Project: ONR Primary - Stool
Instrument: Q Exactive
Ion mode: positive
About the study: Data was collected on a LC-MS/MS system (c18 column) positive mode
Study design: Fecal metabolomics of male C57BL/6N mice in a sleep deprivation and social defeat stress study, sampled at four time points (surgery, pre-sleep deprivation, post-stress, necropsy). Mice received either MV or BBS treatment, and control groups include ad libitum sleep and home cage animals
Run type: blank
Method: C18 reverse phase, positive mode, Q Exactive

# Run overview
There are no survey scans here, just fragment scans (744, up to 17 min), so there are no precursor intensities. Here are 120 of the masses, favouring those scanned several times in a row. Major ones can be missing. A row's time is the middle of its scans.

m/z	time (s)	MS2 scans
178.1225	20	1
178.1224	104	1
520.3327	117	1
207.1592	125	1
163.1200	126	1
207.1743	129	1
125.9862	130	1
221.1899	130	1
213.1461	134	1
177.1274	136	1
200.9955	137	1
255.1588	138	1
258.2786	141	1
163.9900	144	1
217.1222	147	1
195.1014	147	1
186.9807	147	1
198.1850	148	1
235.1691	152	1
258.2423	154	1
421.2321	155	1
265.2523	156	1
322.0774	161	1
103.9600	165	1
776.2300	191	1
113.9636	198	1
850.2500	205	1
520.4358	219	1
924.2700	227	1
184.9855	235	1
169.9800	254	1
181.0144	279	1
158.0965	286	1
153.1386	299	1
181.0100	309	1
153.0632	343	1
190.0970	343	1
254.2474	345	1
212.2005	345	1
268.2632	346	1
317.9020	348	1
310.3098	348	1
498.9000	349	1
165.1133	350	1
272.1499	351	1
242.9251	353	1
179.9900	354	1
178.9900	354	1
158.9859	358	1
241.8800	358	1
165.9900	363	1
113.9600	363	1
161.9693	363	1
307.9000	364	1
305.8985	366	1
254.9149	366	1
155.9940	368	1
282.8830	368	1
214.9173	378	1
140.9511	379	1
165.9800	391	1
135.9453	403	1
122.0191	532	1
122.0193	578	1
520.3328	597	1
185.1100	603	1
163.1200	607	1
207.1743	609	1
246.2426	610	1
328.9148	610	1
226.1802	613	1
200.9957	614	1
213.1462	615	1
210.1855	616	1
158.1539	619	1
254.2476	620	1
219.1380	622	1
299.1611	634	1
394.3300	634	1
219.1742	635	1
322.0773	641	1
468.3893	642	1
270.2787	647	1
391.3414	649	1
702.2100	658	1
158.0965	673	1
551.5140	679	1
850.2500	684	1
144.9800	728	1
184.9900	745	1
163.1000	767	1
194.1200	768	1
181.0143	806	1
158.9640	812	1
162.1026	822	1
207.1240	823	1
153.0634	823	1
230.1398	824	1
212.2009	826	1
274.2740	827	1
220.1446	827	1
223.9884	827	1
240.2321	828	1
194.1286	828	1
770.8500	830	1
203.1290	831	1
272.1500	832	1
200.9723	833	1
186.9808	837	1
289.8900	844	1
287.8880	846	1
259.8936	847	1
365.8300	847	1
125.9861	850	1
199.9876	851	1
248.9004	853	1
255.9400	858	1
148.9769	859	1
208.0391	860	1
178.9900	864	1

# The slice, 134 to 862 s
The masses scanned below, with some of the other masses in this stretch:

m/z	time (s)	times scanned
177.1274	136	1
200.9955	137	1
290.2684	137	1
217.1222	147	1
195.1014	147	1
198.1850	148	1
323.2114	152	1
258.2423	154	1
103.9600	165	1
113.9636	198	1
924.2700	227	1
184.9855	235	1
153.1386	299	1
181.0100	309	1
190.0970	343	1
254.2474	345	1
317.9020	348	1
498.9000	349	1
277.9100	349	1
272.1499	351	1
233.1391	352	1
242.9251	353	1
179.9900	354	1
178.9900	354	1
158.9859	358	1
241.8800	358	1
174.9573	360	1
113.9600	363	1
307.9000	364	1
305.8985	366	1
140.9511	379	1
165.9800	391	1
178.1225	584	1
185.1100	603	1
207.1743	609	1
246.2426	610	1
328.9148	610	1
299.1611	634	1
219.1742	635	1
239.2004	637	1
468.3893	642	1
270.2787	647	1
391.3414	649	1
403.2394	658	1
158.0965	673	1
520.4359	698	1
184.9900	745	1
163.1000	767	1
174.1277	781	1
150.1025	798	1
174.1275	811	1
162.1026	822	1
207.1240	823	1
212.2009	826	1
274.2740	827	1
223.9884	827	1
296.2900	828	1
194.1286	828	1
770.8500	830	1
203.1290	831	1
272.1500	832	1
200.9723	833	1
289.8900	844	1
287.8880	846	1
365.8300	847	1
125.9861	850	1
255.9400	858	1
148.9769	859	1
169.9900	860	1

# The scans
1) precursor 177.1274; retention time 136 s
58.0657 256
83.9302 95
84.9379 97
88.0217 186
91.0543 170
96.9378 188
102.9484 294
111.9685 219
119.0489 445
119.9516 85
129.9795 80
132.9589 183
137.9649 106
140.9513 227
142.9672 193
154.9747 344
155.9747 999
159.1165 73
Best ion formula, uncertain: C12H17O+. This ion alone may not settle the call. Some main peaks are unassigned, so the spectrum may be mixed.

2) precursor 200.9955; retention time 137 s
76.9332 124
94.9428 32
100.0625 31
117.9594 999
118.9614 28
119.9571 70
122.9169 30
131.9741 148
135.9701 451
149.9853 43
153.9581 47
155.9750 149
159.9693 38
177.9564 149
Likely inorganic or metal-containing ion.

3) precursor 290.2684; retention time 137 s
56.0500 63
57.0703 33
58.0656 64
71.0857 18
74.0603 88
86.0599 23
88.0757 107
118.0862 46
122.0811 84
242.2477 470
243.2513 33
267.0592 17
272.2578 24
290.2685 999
Fragment formulas: 242.2477 C15H32NO+, 122.0811 C4H12NO3+, 88.0757 C4H10NO+, 74.0603 C3H8NO+, 58.0656 C3H8N+, 56.0500 C3H6N+. [M+H]+ of C16H35NO3; a weak lead is N,N-bis(2-hydroxyethyl)dodecan-1-amine oxide, CCCCCCCCCCCC[N+]([O-])(CCO)CCO or something close to it.
Structure candidates for C16H35NO3 [M+H]+, most likely first: N,N-bis(2-hydroxyethyl)dodecan-1-amine oxide, CCCCCCCCCCCC[N+]([O-])(CCO)CCO: 0.31 | none of these: 0.69

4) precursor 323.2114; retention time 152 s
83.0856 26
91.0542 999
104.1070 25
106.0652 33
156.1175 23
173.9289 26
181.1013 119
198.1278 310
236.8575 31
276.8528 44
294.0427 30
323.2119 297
Peaks explained: 198.1278 C14H16N+, 91.0542 C7H7+. C21H27N2O+; most likely C21H26N2O as [M+H]+. No structure assigned.
Structure candidates for C21H26N2O [M+H]+, most likely first: 3-Cyclohexyl-1,1-dibenzylurea, O=C(NC1CCCCC1)N(Cc1ccccc1)Cc1ccccc1: 0.17 | none of these: 0.83

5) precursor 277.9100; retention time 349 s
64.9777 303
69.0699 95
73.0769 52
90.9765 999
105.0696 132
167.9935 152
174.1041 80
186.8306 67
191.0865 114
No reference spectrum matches. No formula scored well.

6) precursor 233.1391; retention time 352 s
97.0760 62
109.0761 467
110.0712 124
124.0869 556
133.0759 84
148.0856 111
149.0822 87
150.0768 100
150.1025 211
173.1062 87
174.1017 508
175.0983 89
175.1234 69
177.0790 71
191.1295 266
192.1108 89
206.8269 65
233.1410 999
Fragments: 174.1017 C10H12N3+, 124.0869 C6H10N3+. Ion formula C12H17N4O+; adduct and structure open.

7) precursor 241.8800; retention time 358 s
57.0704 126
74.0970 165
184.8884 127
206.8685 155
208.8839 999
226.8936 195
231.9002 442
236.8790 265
Likely inorganic or metal-containing ion.

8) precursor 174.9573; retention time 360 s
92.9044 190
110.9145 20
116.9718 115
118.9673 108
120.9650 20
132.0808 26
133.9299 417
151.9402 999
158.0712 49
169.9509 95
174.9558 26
Likely inorganic or metal-containing ion.

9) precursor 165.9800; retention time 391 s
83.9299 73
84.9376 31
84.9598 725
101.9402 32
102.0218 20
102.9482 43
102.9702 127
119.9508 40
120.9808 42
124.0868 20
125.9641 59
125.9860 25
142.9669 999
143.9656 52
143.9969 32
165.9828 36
Likely inorganic or metal-containing ion.

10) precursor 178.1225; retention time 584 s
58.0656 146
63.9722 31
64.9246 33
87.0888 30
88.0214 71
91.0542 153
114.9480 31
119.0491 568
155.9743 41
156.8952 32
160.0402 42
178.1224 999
Ion formula C11H16NO+; adduct and structure open. This scan alone may not settle the call.
Structure candidates for C11H16NO [M]+, most likely first: trimethyl(phenacyl)azanium, C[N+](C)(C)CC(=O)c1ccccc1: 0.20 | (3-formylphenyl)methyl-trimethylazanium, C[N+](C)(C)Cc1cccc(C=O)c1: 0.16 | (2-formylphenyl)methyl-trimethylazanium, C[N+](C)(C)Cc1ccccc1C=O: 0.15 | (4-formylphenyl)methyl-trimethylazanium, C[N+](C)(C)Cc1ccc(C=O)cc1: 0.03 | none of these: 0.46

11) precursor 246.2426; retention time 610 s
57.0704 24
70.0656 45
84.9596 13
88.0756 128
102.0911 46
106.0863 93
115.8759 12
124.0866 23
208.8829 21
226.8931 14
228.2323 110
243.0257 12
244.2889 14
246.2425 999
Peaks explained: 228.2323 C14H30NO+, 57.0704 C4H9+. Ion formula C14H32NO2+; adduct and structure open.

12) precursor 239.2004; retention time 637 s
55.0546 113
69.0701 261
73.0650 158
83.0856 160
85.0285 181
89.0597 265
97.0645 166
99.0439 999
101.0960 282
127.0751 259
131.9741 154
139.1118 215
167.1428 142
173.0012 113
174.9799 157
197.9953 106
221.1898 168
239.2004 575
Assigned ions: 101.0960 C6H13O+, 99.0439 C5H7O2+, 69.0701 C5H9+. Ion formula C15H27O2+; adduct and structure open.

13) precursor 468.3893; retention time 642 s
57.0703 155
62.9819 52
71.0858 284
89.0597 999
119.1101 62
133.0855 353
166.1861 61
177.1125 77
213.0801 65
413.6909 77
Fragment formulas: 71.0858 C5H11+, 57.0703 C4H9+. C24H54NO7+; most likely C24H50O7 as [M+NH4]+. No structure assigned.
Structure candidates for C24H50O7 [M+NH4]+, most likely first: Hexaethylene glycol monododecyl ether, CCCCCCCCCCCCOCCOCCOCCOCCOCCOCCO: 0.53 | none of these: 0.47

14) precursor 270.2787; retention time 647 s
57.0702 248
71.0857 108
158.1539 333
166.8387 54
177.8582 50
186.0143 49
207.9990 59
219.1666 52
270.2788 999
Assigned ions: 158.1539 C9H20NO+, 71.0857 C5H11+, 57.0702 C4H9+. C17H36NO+; most likely C17H35NO as [M+H]+. No structure assigned.
Structure candidates for C17H35NO [M+H]+, most likely first: N,N-bis(2-ethylhexyl)formamide, CCCCC(CC)CN(C=O)CC(CC)CCCC: 0.17 | N,N-dioctylformamide, CCCCCCCCN(C=O)CCCCCCCC: 0.06 | N-octylnonanamide, CCCCCCCCNC(=O)CCCCCCCC: 0.04 | none of these: 0.73

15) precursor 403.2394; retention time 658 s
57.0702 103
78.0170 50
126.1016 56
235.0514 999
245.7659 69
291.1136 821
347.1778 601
Assigned product ions: 347.1778 C20H28O3P+, 291.1136 C16H20O3P+, 235.0514 C12H12O3P+, 57.0702 C4H9+. C24H36O3P+; most likely C24H35O3P as [M+H]+. No structure assigned.
Structure candidates for C24H35O3P [M+H]+, most likely first: CC(C)(C)c1ccc(OP(O)Oc2ccc(C(C)(C)C)cc2C(C)(C)C)cc1: 0.12 | CC(C)(C)c1ccc(OP(O)Oc2ccccc2C(C)(C)C)c(C(C)(C)C)c1: 0.09 | CCCCOP(Oc1ccc(C(C)(C)C)cc1)Oc1ccc(C(C)(C)C)cc1 (in silico): 0.04 | none of these: 0.75

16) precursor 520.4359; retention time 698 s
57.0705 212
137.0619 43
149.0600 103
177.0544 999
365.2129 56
Fragment formulas: 177.0544 C10H9O3+, 149.0600 C9H9O2+, 57.0705 C4H9+. C32H58NO4+; most likely C32H54O4 as [M+NH4]+. No structure assigned.

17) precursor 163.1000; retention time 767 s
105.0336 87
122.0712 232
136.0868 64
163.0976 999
Fragments: 136.0868 C7H10N3+, 122.0712 C6H8N3+. Ion formula C8H11N4+; adduct and structure open.

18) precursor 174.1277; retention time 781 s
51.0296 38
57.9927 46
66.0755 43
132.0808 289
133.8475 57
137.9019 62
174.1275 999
C12H16N+; most likely C12H15N as [M+H]+. No structure assigned.

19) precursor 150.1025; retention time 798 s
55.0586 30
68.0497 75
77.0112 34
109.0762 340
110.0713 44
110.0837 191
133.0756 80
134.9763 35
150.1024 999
Assigned product ions: 133.0756 C8H9N2+, 109.0762 C6H9N2+, 68.0497 C4H6N+. Ion formula C8H12N3+; adduct and structure open.

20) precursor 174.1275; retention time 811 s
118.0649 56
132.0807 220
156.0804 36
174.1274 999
Assigned ions: 132.0807 C9H10N+, 118.0649 C8H8N+. C12H16N+; most likely C12H15N as [M+H]+. No structure assigned.

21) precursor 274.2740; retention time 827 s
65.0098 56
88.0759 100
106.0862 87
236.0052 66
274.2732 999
Assigned ions: 106.0862 C4H12NO2+, 88.0759 C4H10NO+. Ion formula C16H36NO2+; adduct and structure open.

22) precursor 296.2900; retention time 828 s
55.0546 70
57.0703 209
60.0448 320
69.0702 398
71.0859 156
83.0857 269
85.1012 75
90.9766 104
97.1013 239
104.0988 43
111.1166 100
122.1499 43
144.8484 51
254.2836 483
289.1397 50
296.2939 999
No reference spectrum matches. No formula scored well.

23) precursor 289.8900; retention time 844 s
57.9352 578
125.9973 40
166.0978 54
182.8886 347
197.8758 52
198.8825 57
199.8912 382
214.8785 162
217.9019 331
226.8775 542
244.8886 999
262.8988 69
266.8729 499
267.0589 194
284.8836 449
Likely inorganic or metal-containing ion.

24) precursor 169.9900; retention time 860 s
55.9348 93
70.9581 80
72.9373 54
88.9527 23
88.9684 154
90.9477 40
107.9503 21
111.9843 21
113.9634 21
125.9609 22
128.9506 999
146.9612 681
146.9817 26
Likely inorganic or metal-containing ion.

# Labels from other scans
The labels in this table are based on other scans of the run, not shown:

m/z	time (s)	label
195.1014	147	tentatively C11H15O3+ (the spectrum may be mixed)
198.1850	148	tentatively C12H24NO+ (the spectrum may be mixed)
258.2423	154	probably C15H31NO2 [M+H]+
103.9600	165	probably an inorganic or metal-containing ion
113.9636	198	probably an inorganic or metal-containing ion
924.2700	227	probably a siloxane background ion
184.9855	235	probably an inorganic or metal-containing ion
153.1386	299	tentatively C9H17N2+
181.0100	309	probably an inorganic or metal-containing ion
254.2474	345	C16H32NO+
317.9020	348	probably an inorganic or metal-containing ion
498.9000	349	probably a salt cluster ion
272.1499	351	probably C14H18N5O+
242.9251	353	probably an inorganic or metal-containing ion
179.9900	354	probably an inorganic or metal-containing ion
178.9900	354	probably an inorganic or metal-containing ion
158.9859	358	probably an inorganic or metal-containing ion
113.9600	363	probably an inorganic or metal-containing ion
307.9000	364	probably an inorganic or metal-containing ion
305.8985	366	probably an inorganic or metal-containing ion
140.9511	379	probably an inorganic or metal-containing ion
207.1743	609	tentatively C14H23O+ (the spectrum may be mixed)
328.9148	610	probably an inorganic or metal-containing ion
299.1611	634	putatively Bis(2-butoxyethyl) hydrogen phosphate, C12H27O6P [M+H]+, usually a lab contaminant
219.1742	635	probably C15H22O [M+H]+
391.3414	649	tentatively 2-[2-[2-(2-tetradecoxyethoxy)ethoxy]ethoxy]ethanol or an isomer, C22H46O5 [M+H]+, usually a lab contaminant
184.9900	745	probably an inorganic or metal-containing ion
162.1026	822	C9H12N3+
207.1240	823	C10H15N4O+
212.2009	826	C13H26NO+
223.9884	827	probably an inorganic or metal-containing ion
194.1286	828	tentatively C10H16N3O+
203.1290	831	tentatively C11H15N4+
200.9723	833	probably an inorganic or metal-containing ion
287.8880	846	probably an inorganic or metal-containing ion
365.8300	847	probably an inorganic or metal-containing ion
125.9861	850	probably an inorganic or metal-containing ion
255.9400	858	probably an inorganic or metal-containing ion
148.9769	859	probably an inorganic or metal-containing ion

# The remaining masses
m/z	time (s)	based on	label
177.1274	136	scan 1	tentatively C12H17O+ (the spectrum may be mixed)
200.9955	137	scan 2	probably an inorganic or metal-containing ion
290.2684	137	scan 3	tentatively N,N-bis(2-hydroxyethyl)dodecan-1-amine oxide or an isomer, C16H35NO3 [M+H]+, usually a lab contaminant
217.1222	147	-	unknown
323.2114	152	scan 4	probably C21H26N2O [M+H]+
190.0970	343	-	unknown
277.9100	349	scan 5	unknown
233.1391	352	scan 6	C12H17N4O+
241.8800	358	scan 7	probably an inorganic or metal-containing ion
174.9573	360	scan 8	probably an inorganic or metal-containing ion
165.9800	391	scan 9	probably an inorganic or metal-containing ion
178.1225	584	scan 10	probably C11H16NO+
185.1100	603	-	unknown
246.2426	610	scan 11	C14H32NO2+
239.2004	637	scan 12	C15H27O2+
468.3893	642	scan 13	probably C24H50O7 [M+NH4]+
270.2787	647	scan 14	probably C17H35NO [M+H]+
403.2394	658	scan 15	probably C24H35O3P [M+H]+
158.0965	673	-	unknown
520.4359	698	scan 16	probably C32H54O4 [M+NH4]+
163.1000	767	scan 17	C8H11N4+
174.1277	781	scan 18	probably C12H15N [M+H]+
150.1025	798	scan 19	C8H12N3+
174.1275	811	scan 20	probably C12H15N [M+H]+
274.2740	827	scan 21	C16H36NO2+
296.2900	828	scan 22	unknown
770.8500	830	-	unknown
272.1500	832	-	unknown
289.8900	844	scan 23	probably an inorganic or metal-containing ion
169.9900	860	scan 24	probably an inorganic or metal-containing ion